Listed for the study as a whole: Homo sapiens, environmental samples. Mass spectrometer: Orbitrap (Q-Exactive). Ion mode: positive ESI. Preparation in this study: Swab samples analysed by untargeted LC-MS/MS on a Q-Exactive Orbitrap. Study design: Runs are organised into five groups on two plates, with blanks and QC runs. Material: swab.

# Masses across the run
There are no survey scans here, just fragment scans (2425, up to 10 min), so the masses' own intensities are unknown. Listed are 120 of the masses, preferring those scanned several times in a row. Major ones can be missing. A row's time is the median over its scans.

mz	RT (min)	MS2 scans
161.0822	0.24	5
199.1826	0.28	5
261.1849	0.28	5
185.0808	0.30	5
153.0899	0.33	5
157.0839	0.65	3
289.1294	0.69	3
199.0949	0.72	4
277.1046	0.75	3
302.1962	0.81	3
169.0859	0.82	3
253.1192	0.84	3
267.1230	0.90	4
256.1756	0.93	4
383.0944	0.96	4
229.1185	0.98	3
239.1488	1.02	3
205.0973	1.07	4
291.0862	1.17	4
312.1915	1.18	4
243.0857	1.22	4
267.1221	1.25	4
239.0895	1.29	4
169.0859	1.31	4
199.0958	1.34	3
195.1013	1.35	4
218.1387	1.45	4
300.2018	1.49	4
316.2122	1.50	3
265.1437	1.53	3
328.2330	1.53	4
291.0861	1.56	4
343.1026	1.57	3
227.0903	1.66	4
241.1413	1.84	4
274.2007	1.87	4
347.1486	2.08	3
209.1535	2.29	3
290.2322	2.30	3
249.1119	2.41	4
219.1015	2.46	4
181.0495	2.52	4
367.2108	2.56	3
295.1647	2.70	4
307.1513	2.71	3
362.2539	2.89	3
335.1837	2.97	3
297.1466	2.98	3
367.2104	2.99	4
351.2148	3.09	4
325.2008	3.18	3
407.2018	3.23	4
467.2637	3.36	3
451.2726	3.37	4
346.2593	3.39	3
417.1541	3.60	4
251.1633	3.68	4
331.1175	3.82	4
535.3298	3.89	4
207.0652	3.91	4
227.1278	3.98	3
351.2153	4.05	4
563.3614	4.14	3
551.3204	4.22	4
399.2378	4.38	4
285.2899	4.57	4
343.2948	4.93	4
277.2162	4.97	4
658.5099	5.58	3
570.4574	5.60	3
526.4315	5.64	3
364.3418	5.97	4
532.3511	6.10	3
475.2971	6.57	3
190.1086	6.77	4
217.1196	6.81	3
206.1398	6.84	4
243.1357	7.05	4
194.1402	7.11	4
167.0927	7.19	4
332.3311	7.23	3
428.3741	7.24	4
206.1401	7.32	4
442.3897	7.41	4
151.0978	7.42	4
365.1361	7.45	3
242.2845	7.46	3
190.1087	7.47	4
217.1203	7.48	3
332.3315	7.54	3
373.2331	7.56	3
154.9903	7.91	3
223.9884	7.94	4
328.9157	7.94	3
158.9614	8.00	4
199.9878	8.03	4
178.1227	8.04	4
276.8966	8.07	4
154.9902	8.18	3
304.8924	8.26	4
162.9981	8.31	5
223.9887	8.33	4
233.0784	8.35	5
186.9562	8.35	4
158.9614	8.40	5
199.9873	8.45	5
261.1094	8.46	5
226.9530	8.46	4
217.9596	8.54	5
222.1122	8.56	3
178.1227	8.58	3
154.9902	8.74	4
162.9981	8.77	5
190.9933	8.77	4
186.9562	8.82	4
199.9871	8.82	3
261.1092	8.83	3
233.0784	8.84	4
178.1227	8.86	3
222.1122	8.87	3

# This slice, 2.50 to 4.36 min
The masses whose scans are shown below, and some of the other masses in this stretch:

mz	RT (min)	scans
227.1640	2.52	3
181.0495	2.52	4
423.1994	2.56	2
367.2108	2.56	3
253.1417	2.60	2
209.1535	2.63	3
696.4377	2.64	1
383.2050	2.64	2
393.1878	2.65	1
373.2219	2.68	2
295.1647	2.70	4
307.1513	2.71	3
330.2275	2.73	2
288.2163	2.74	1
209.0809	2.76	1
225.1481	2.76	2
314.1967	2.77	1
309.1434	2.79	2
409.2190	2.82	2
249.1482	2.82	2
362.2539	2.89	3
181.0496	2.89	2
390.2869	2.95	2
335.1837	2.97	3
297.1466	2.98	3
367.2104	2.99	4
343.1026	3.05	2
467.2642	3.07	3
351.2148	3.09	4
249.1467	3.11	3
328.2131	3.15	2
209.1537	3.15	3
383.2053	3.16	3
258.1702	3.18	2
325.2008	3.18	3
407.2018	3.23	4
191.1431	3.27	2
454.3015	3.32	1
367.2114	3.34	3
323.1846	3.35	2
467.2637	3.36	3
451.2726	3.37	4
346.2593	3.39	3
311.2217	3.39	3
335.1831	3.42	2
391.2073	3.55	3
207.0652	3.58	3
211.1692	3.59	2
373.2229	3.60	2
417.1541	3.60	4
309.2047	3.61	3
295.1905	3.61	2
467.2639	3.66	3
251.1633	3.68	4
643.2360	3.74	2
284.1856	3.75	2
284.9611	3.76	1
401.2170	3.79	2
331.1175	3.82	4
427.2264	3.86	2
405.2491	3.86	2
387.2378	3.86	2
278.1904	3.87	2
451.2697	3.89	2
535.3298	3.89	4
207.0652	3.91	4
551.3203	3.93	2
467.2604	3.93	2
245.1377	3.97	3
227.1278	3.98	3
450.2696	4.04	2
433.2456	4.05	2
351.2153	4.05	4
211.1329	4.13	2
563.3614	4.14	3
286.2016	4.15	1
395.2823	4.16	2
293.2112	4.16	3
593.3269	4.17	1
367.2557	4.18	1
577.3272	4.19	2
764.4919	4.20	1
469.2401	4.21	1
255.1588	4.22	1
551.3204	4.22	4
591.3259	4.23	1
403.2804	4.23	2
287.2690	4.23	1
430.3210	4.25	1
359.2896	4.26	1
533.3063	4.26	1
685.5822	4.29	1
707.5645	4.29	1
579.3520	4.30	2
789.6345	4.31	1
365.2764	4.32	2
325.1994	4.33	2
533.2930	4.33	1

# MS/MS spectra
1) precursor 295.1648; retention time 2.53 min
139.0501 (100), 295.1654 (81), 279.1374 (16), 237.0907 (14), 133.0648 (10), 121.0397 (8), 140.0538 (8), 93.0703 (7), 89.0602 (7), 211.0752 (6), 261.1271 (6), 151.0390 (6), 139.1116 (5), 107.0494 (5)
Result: Best ion formula, uncertain: C15H23N2O4+. This scan alone may not settle the call.
Peak assignments:
93.0703 C7H9+
107.0494 C7H7O+
121.0397 C6H5N2O+
133.0648 C9H9O+
139.0501 C6H7N2O2+
139.1116 C9H15O+
151.0390 C8H7O3+
295.1654 precursor

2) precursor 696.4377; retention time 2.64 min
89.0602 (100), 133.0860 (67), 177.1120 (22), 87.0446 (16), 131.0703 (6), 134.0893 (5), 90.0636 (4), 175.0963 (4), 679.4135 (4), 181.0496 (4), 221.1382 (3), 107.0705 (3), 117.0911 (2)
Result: [M+NH4]+ of C30H62O16, probably HO-PEG15-OH, OCCOCCOCCOCCOCCOCCOCCOCCOCCOCCOCCOCCOCCOCCOCCO. Likely class: Organooxygen compounds.
Possible structures for C30H62O16 [M+NH4]+ (probability):
HO-PEG15-OH, OCCOCCOCCOCCOCCOCCOCCOCCOCCOCCOCCOCCOCCOCCOCCO: 0.89
something else: 0.11
Peak assignments:
87.0446 C4H7O2+
89.0602 C4H9O2+
131.0703 C6H11O3+
133.0860 C6H13O3+
177.1120 C8H17O4+

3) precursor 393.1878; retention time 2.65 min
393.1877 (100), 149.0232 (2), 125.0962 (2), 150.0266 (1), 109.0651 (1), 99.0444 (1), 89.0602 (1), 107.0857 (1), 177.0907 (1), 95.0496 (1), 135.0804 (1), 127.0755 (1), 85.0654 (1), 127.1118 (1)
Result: Best ion formula, uncertain: C19H30NaO7+. This scan alone may not settle the call.
Peak assignments:
85.0654 C5H9O+
89.0602 C4H9O2+
95.0496 C6H7O+
99.0444 C5H7O2+
107.0857 C8H11+
109.0651 C7H9O+
127.0755 C7H11O2+
127.1118 C8H15O+
135.0804 C9H11O+
149.0232 C8H5O3+
177.0907 C11H13O2+
393.1877 precursor

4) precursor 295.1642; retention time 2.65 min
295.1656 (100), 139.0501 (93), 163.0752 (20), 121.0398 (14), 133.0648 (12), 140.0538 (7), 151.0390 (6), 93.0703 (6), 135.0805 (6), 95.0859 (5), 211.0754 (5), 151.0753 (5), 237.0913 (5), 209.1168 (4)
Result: Best ion formula, uncertain: C15H23N2O4+. This scan alone may not settle the call.
Peak assignments:
93.0703 C7H9+
95.0859 C7H11+
121.0398 C6H5N2O+
133.0648 C9H9O+
135.0805 C9H11O+
139.0501 C6H7N2O2+
151.0390 C8H7O3+
151.0753 C9H11O2+
163.0752 C10H11O2+
209.1168 C12H17O3+ loss of C3H6N2O
295.1656 precursor

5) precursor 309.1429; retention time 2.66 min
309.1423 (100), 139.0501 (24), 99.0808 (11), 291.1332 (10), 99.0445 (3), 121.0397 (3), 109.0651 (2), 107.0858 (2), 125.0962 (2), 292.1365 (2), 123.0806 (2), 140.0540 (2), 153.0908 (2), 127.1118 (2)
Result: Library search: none. No confident formula. Mass differences fit H2O to 291.1332. Small ions: 139.0501 C6H7N2O2+, 127.1118 C8H15O+, 109.0651 C7H9O+, 107.0858 C8H11+, 99.0808 C6H11O+, 99.0445 C5H7O2+.

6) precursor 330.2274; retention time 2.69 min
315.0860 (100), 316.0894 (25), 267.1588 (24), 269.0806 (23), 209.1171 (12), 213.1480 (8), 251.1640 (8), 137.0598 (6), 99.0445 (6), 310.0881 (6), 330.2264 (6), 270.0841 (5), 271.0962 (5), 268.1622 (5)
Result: Best ion formula, uncertain: C17H32NO5+. This scan alone may not settle the call. Some main peaks are unassigned, so the spectrum may be mixed.

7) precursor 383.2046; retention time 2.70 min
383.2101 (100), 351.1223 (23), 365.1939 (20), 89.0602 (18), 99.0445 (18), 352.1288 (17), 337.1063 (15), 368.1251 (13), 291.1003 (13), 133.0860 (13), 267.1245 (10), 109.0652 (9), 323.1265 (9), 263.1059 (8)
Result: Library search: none. No confident formula. Mass differences fit H2O to 365.1939. Small ions: 133.0860 C6H13O3+, 109.0652 C7H9O+, 99.0445 C5H7O2+, 89.0602 C4H9O2+. Possible markers: 133.0860 (polyethylene glycol unit), 89.0602 (polyethylene glycol unit).

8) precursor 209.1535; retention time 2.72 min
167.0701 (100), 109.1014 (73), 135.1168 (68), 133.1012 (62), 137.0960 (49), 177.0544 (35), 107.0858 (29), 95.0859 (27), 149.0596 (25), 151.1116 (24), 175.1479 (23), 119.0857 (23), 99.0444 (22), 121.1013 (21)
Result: The ion is C13H21O2+.
Peak assignments:
95.0859 C7H11+
99.0444 C5H7O2+
107.0858 C8H11+
109.1014 C8H13+
119.0857 C9H11+ loss of C4H10O2
121.1013 C9H13+ loss of C4H8O2
133.1012 C10H13+ loss of C3H8O2
135.1168 C10H15+ loss of C3H6O2
137.0960 C9H13O+ loss of C4H8O
151.1116 C10H15O+ loss of C3H6O

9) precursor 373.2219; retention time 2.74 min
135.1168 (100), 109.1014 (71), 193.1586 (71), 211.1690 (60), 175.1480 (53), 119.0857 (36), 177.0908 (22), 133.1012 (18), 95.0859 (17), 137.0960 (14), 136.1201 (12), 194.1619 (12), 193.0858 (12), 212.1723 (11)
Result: Likely formula C19H32O7 ([M+H]+, ion C19H33O7+). Likely class: Fatty Acyls.
Possible structures for C19H32O7 [M+H]+ (probability):
CC1=CC(=O)CC(C)(C)C1CCC(C)OC1OC(CO)C(O)C(O)C1O: 0.12
something else: 0.88
Peak assignments:
95.0859 C7H11+
109.1014 C8H13+
119.0857 C9H11+
133.1012 C10H13+
135.1168 C10H15+
137.0960 C9H13O+
175.1480 C13H19+
177.0908 C11H13O2+
193.0858 C11H13O3+
193.1586 C13H21O+
211.1690 C13H23O2+

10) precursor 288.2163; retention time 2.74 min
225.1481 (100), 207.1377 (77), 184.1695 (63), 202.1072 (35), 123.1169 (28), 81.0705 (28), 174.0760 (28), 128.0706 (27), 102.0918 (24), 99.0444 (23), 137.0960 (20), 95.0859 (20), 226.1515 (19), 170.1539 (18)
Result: Best ion formula, uncertain: C15H30NO4+.
Peak assignments:
81.0705 C6H9+
95.0859 C7H11+
99.0444 C5H7O2+
123.1169 C9H15+
137.0960 C9H13O+
170.1539 C10H20NO+
174.0760 C7H12NO4+
184.1695 C11H22NO+
202.1072 C9H16NO4+ loss of C6H14
207.1377 C13H19O2+
225.1481 C13H21O3+

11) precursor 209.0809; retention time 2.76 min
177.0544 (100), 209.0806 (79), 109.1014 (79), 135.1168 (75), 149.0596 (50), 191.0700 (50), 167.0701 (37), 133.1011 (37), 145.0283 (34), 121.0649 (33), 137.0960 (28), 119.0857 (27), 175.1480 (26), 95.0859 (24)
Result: Tentatively Sinapaldehyde, COc1cc(C=CC=O)cc(OC)c1O (C11H12O4, [M+H]+).
Possible structures for C11H12O4 [M+H]+ (probability):
Sinapaldehyde, COc1cc(C=CC=O)cc(OC)c1O: 0.53
something else: 0.47
Peak assignments:
95.0859 C7H11+
109.1014 C8H13+ loss of C3O4
119.0857 C9H11+ loss of C2H2O4
121.0649 C8H9O+ loss of C3H4O3
137.0960 C9H13O+ loss of C2O3
145.0283 C9H5O2+
149.0596 C9H9O2+ loss of C2H4O2
167.0701 C9H11O3+ loss of C2H2O
177.0544 C10H9O3+ loss of CH4O
191.0700 C11H11O3+ loss of H2O
209.0806 precursor

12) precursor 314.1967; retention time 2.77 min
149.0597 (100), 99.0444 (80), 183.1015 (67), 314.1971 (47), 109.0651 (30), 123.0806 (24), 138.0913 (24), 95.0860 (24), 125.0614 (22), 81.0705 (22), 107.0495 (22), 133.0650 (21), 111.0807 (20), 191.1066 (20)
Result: Best ion formula, uncertain: C16H28NO5+.
Peak assignments:
81.0705 C6H9+
95.0860 C7H11+
99.0444 C5H7O2+
107.0495 C7H7O+
109.0651 C7H9O+
111.0807 C7H11O+
133.0650 C9H9O+
138.0913 C8H12NO+
149.0597 C9H9O2+
183.1015 C10H15O3+
314.1971 precursor

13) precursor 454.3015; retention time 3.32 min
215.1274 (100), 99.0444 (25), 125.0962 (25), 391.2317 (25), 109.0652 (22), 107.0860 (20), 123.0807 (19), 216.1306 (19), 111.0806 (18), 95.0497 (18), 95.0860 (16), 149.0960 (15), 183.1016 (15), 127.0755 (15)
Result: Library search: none. Tentative formulas, best first: C21H44NO9+ 0.77. If right, neutral C21H40O9, [M+NH4]+. If C21H44NO9+: peaks explained: 391.2317 C19H35O8+, 215.1274 C11H19O4+, 183.1016 C10H15O3+, 149.0960 C10H13O+, 127.0755 C7H11O2+, 111.0806 C7H11O+, 109.0652 C7H9O+, 107.0860 C8H11+, 99.0444 C5H7O2+, 95.0860 C7H11+, 95.0497 C6H7O+.

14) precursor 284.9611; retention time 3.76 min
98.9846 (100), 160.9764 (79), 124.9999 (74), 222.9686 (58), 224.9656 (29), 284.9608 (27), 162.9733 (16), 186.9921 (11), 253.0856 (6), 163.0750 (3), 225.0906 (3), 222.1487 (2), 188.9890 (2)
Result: Tris(2-chloroethyl) phosphate, O=P(OCCCl)(OCCCl)OCCCl; C6H12Cl3O4P, [M+H]+. No standard was run. Likely class: Organic phosphoric acids and derivatives.
Possible structures for C6H12Cl3O4P [M+H]+ (probability):
Tris(2-chloroethyl) phosphate, O=P(OCCCl)(OCCCl)OCCCl: 0.98
something else: 0.02

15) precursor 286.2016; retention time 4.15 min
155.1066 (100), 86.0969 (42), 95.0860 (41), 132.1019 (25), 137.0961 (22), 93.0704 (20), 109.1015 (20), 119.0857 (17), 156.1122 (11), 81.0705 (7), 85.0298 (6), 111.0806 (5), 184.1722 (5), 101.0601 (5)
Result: The ion is C15H28NO4+. Likely class: Carboxylic acids and derivatives.
Peak assignments:
81.0705 C6H9+
86.0969 C5H12N+
93.0704 C7H9+
95.0860 C7H11+
101.0601 C5H9O2+
109.1015 C8H13+
111.0806 C7H11O+
119.0857 C9H11+
132.1019 C6H14NO2+
137.0961 C9H13O+
155.1066 C9H15O2+

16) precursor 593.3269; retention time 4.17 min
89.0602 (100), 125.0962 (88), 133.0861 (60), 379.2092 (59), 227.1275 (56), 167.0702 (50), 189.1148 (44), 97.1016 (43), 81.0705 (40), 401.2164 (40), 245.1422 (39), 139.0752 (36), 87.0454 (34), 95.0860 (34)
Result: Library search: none. No confident formula. Small ions: 133.0861 C6H13O3+, 97.1016 C7H13+, 95.0860 C7H11+, 89.0602 C4H9O2+, 81.0705 C6H9+. Possible markers: 133.0861 (polyethylene glycol unit), 89.0602 (polyethylene glycol unit).

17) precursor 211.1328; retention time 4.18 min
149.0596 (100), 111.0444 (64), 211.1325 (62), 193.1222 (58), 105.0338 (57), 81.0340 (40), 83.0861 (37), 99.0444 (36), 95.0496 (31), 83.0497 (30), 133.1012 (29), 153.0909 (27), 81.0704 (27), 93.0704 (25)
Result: The ion is C12H19O3+.
Peak assignments:
81.0340 C5H5O+
81.0704 C6H9+
83.0497 C5H7O+
83.0861 C6H11+
93.0704 C7H9+
95.0496 C6H7O+
99.0444 C5H7O2+
105.0338 C7H5O+
111.0444 C6H7O2+
133.1012 C10H13+ loss of C2H6O3
149.0596 C9H9O2+
153.0909 C9H13O2+ loss of C3H6O
193.1222 C12H17O2+ loss of H2O
211.1325 precursor

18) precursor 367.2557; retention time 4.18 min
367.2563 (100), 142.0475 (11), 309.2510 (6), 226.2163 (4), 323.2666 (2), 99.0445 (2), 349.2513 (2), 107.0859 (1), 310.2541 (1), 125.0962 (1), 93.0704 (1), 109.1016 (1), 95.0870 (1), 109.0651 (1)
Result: Tentatively CCCCCCCCCCCC(=O)NCCN(CCO)CC(=O)O or a related isomer (C18H36N2O4, [M+Na]+).
Peak assignments:
93.0704 C7H9+
99.0445 C5H7O2+
107.0859 C8H11+
109.0651 C7H9O+
109.1016 C8H13+
142.0475 C4H9NNaO3+
226.2163 C14H28NO+
309.2510 C16H34N2NaO2+ loss of C2H2O2
323.2666 C17H36N2NaO2+ loss of CO2
367.2563 precursor

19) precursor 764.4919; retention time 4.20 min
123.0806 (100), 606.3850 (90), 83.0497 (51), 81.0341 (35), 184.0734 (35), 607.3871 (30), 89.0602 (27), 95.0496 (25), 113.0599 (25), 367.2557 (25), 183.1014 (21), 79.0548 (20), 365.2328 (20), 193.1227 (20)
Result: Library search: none. No confident formula. Small ions: 113.0599 C6H9O2+, 95.0496 C6H7O+, 89.0602 C4H9O2+, 83.0497 C5H7O+, 81.0341 C5H5O+, 79.0548 C6H7+. Possible markers: 89.0602 (polyethylene glycol unit).

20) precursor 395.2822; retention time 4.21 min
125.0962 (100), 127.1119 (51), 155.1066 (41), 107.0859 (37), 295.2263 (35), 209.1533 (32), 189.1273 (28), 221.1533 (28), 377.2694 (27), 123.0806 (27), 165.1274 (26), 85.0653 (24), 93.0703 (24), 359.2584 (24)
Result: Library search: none. Tentative formulas, best first: C20H43O5S+ 0.55. If right, neutral C20H42O5S, [M+H]+. If C20H43O5S+: peaks explained: 295.2263 C18H31O3+, 209.1533 C13H21O2+, 189.1273 C13H17O+, 165.1274 C11H17O+, 155.1066 C9H15O2+, 127.1119 C8H15O+, 107.0859 C8H11+, 93.0703 C7H9+, 85.0653 C5H9O+.

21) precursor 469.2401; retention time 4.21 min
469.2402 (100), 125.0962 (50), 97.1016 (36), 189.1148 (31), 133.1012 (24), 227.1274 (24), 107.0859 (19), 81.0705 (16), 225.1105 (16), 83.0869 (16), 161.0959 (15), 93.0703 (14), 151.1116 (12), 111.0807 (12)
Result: Likely formula C22H38O9 ([M+Na]+, ion C22H38NaO9+). This scan alone may not settle the call.
Peak assignments:
81.0705 C6H9+
93.0703 C7H9+
97.1016 C7H13+
107.0859 C8H11+
111.0807 C7H11O+
133.1012 C10H13+
151.1116 C10H15O+
161.0959 C11H13O+
225.1105 C10H18NaO4+
227.1274 C12H19O4+
469.2402 precursor

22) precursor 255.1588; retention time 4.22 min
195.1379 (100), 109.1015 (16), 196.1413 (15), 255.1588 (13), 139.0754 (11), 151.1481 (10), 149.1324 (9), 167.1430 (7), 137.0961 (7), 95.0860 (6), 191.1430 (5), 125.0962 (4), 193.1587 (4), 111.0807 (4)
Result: The ion is C14H23O4+.
Peak assignments:
95.0860 C7H11+
109.1015 C8H13+
137.0961 C9H13O+
139.0754 C8H11O2+
149.1324 C11H17+
151.1481 C11H19+
167.1430 C11H19O+ loss of C3H4O3
191.1430 C13H19O+ loss of CH2O2 + H2O
193.1587 C13H21O+ loss of CH2O3
195.1379 C12H19O2+ loss of C2H4O2
255.1588 precursor

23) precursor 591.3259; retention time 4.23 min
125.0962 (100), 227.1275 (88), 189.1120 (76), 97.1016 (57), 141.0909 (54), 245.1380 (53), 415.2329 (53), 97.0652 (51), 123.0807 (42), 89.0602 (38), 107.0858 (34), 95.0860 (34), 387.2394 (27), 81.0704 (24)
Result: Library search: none. Tentative formulas, best first: C31H47N2O9+ 0.10. Small ions: 141.0909 C8H13O2+, 107.0858 C8H11+, 97.1016 C7H13+, 97.0652 C6H9O+, 95.0860 C7H11+, 89.0602 C4H9O2+, 81.0704 C6H9+. Possible markers: 89.0602 (polyethylene glycol unit).

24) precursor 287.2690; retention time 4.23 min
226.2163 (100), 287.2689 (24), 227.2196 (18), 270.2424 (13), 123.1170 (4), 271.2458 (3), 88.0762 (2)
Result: Likely formula C16H34N2O2 ([M+H]+, ion C16H35N2O2+).
Possible structures for C16H34N2O2 [M+H]+ (probability):
N-[2-(2-hydroxyethylamino)ethyl]dodecanamide, CCCCCCCCCCCC(=O)NCCNCCO: 0.47
N-(2-aminoethyl)-N-(2-hydroxyethyl)dodecanamide, CCCCCCCCCCCC(=O)N(CCN)CCO: 0.05
something else: 0.48
Peak assignments:
123.1170 C9H15+
226.2163 C14H28NO+ loss of C2H7NO
270.2424 C16H32NO2+ loss of NH3
287.2689 precursor

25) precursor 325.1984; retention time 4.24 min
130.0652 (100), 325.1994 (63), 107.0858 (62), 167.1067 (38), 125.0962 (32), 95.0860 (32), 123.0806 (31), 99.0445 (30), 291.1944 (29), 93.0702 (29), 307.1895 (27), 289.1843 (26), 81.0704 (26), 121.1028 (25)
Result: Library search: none. No confident formula. Small ions: 130.0652 C9H8N+, 107.0858 C8H11+, 99.0445 C5H7O2+, 95.0860 C7H11+, 93.0702 C7H9+, 81.0704 C6H9+. Possible markers: 130.0652 (indole methylene).

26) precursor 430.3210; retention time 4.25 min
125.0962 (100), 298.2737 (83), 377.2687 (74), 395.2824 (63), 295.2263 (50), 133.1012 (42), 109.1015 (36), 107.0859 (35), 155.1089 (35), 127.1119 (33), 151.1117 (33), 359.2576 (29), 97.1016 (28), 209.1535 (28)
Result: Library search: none. No confident formula. Small ions: 151.1117 C10H15O+, 133.1012 C10H13+, 127.1119 C8H15O+, 109.1015 C8H13+, 107.0859 C8H11+, 97.1016 C7H13+.

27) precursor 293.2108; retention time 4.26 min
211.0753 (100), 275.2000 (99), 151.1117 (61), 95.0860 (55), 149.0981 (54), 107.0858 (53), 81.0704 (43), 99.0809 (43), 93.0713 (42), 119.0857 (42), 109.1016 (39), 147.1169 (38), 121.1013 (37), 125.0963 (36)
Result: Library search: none. No confident formula. Mass differences fit H2O to 275.2000. Small ions: 151.1117 C10H15O+, 147.1169 C11H15+, 121.1013 C9H13+, 119.0857 C9H11+, 109.1016 C8H13+, 107.0858 C8H11+, 99.0809 C6H11O+, 95.0860 C7H11+, 81.0704 C6H9+.

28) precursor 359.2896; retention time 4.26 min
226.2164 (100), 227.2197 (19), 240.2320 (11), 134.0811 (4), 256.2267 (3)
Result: Likely formula C19H38N2O4 ([M+H]+, ion C19H39N2O4+).
Possible structures for C19H38N2O4 [M+H]+ (probability):
CCCCCCCCCCCC(=O)NCCN(CCO)C(C)C(=O)O: 0.14
CCCCCCCCCCCC(=O)NCCN(CCO)CCC(=O)O: 0.11
something else: 0.75
Peak assignments:
134.0811 C5H12NO3+
226.2164 C14H28NO+
240.2320 C15H30NO+

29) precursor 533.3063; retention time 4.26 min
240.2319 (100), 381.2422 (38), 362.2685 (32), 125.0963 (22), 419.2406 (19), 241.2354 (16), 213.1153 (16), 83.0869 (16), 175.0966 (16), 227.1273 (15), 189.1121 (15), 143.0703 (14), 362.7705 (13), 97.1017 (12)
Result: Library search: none. No confident formula. Small ions: 143.0703 C7H11O3+, 97.1017 C7H13+.

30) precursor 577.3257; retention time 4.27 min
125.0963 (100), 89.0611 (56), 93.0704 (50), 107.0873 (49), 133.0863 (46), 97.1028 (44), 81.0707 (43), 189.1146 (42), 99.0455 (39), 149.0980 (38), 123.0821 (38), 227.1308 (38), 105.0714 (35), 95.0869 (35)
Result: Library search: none. No confident formula. Small ions: 133.0863 C6H13O3+, 93.0704 C7H9+. Possible markers: 133.0863 (polyethylene glycol unit).

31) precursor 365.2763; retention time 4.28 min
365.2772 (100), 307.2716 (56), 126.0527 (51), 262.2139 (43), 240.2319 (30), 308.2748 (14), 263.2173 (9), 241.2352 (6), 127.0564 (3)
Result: [M+Na]+ of C19H38N2O3: Lauramidopropyl betaine, CCCCCCCCCCCC(=O)NCCC[N+](C)(C)CC(=O)[O-], or an isomer much like it. Likely class: Carboxylic acids and derivatives.
Peak assignments:
126.0527 C4H9NNaO2+
240.2319 C15H30NO+
262.2139 C15H29NNaO+
307.2716 C17H36N2NaO+ loss of C2H2O2
365.2772 precursor

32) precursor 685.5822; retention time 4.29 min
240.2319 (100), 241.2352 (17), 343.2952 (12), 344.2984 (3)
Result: The ion is C38H77N4O6+.
Peak assignments:
240.2319 C15H30NO+
343.2952 C19H39N2O3+

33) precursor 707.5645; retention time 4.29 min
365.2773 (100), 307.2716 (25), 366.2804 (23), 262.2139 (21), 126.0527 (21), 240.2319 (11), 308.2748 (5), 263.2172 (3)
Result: Appears at about the same time as scan 31, and together they fit one molecule, C19H38N2O3, as [M+Na]+ there and [2M+Na]+ here. The ion is then C38H76N4NaO6+.
Peak assignments:
126.0527 C4H9NNaO2+
240.2319 C15H30NO+
262.2139 C15H29NNaO+

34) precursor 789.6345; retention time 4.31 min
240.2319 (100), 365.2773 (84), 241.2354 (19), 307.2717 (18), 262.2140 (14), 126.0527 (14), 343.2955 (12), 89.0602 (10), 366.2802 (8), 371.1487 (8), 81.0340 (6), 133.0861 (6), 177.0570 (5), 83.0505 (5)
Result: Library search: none. No confident formula. Small ions: 133.0861 C6H13O3+, 89.0602 C4H9O2+, 81.0340 C5H5O+.

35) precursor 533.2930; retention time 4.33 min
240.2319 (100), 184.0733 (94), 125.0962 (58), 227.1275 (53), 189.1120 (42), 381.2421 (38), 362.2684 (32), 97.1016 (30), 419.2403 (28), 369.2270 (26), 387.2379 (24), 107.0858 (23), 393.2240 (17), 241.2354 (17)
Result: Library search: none. No confident formula. Small ions: 107.0858 C8H11+, 97.1016 C7H13+.

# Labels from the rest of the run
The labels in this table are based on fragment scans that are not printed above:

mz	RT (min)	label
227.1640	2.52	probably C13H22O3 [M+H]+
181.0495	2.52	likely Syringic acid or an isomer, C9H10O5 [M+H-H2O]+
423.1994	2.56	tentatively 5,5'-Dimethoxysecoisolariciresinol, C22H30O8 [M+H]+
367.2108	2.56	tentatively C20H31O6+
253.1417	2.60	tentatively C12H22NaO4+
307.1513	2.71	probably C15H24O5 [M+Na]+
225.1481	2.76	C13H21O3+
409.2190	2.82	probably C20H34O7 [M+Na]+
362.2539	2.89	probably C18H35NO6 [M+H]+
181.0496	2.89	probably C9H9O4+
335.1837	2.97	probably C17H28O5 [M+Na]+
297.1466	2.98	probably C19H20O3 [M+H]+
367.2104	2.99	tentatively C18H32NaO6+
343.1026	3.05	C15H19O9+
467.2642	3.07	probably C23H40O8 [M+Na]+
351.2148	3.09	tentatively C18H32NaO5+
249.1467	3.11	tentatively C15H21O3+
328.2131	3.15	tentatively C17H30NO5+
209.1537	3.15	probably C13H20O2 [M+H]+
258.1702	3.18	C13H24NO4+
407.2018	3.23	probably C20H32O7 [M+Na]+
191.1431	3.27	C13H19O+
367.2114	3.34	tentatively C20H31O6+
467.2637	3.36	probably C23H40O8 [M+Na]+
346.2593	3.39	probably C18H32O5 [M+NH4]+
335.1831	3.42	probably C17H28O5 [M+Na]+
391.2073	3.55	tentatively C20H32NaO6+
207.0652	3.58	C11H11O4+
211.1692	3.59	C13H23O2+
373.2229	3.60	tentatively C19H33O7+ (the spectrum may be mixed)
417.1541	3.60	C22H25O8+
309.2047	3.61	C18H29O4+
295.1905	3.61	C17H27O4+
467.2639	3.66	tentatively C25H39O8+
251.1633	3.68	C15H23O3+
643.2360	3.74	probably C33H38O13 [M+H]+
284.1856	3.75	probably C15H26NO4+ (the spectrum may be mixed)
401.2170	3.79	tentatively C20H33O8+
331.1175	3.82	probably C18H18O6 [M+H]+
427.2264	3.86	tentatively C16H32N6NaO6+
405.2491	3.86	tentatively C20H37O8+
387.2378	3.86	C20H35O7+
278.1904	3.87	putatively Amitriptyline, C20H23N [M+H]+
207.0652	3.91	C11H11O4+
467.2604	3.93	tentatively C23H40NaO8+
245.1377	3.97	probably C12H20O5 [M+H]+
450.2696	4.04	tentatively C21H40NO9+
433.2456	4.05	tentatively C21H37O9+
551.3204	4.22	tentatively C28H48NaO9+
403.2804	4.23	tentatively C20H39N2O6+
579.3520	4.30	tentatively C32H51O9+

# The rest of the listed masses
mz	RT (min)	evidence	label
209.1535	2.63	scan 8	C13H21O2+
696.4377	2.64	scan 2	likely HO-PEG15-OH, C30H62O16 [M+NH4]+, usually a lab contaminant
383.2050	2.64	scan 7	unknown
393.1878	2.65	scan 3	tentatively C19H30NaO7+
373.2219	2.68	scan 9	probably C19H32O7 [M+H]+
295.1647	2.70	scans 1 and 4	tentatively C15H23N2O4+
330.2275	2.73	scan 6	tentatively C17H32NO5+ (the spectrum may be mixed)
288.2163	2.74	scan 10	tentatively C15H30NO4+
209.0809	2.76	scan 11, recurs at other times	tentatively Sinapaldehyde, C11H12O4 [M+H]+ (perhaps background, or a peak's tail)
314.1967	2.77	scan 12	tentatively C16H28NO5+
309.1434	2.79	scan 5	unknown
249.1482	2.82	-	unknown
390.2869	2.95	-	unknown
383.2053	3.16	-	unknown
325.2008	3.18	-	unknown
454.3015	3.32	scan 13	unknown
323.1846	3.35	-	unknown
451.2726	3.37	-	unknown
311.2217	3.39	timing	probably [M+H-H2O]+ of the molecule that gives 346.2593 (C18H32O5)
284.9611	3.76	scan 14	Tris(2-chloroethyl) phosphate, C6H12Cl3O4P [M+H]+, usually a lab contaminant
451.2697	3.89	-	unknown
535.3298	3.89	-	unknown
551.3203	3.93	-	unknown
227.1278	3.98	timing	probably [M+H-H2O]+ of the molecule that gives 245.1377 (C12H20O5)
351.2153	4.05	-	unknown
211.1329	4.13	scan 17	C12H19O3+
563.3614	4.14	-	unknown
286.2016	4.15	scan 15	C15H28NO4+
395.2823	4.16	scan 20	unknown
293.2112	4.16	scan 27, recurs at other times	unknown (perhaps background, or a peak's tail)
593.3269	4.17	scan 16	unknown
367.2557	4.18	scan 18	tentatively CCCCCCCCCCCC(=O)NCCN(CCO)CC(=O)O or an isomer, C18H36N2O4 [M+Na]+, usually a lab contaminant
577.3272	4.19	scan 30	unknown
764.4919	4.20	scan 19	unknown
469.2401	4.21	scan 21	probably C22H38O9 [M+Na]+
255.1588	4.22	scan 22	C14H23O4+
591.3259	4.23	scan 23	unknown
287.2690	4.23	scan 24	probably C16H34N2O2 [M+H]+
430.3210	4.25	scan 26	unknown
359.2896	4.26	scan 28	probably C19H38N2O4 [M+H]+
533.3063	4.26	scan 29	unknown
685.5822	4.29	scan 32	C38H77N4O6+
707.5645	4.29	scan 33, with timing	probably [2M+Na]+ of the molecule that gives 365.2764 (Lauramidopropyl betaine or an isomer), usually a lab contaminant
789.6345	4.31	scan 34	unknown
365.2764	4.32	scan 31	Lauramidopropyl betaine or an isomer, C19H38N2O3 [M+Na]+, usually a lab contaminant
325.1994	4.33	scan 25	unknown
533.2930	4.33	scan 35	unknown

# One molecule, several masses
- At 3.39 min, 2 masses probably come from one molecule, C18H32O5: 346.2593 [M+NH4]+ and 311.2217 [M+H-H2O]+.
- At 3.97 min, 2 masses probably come from one molecule, C12H20O5: 245.1377 [M+H]+ and 227.1278 [M+H-H2O]+.
- At 4.32 min, 2 masses probably come from one molecule, Lauramidopropyl betaine or an isomer (C19H38N2O3), usually a lab contaminant: 365.2764 [M+Na]+ and 707.5645 [2M+Na]+.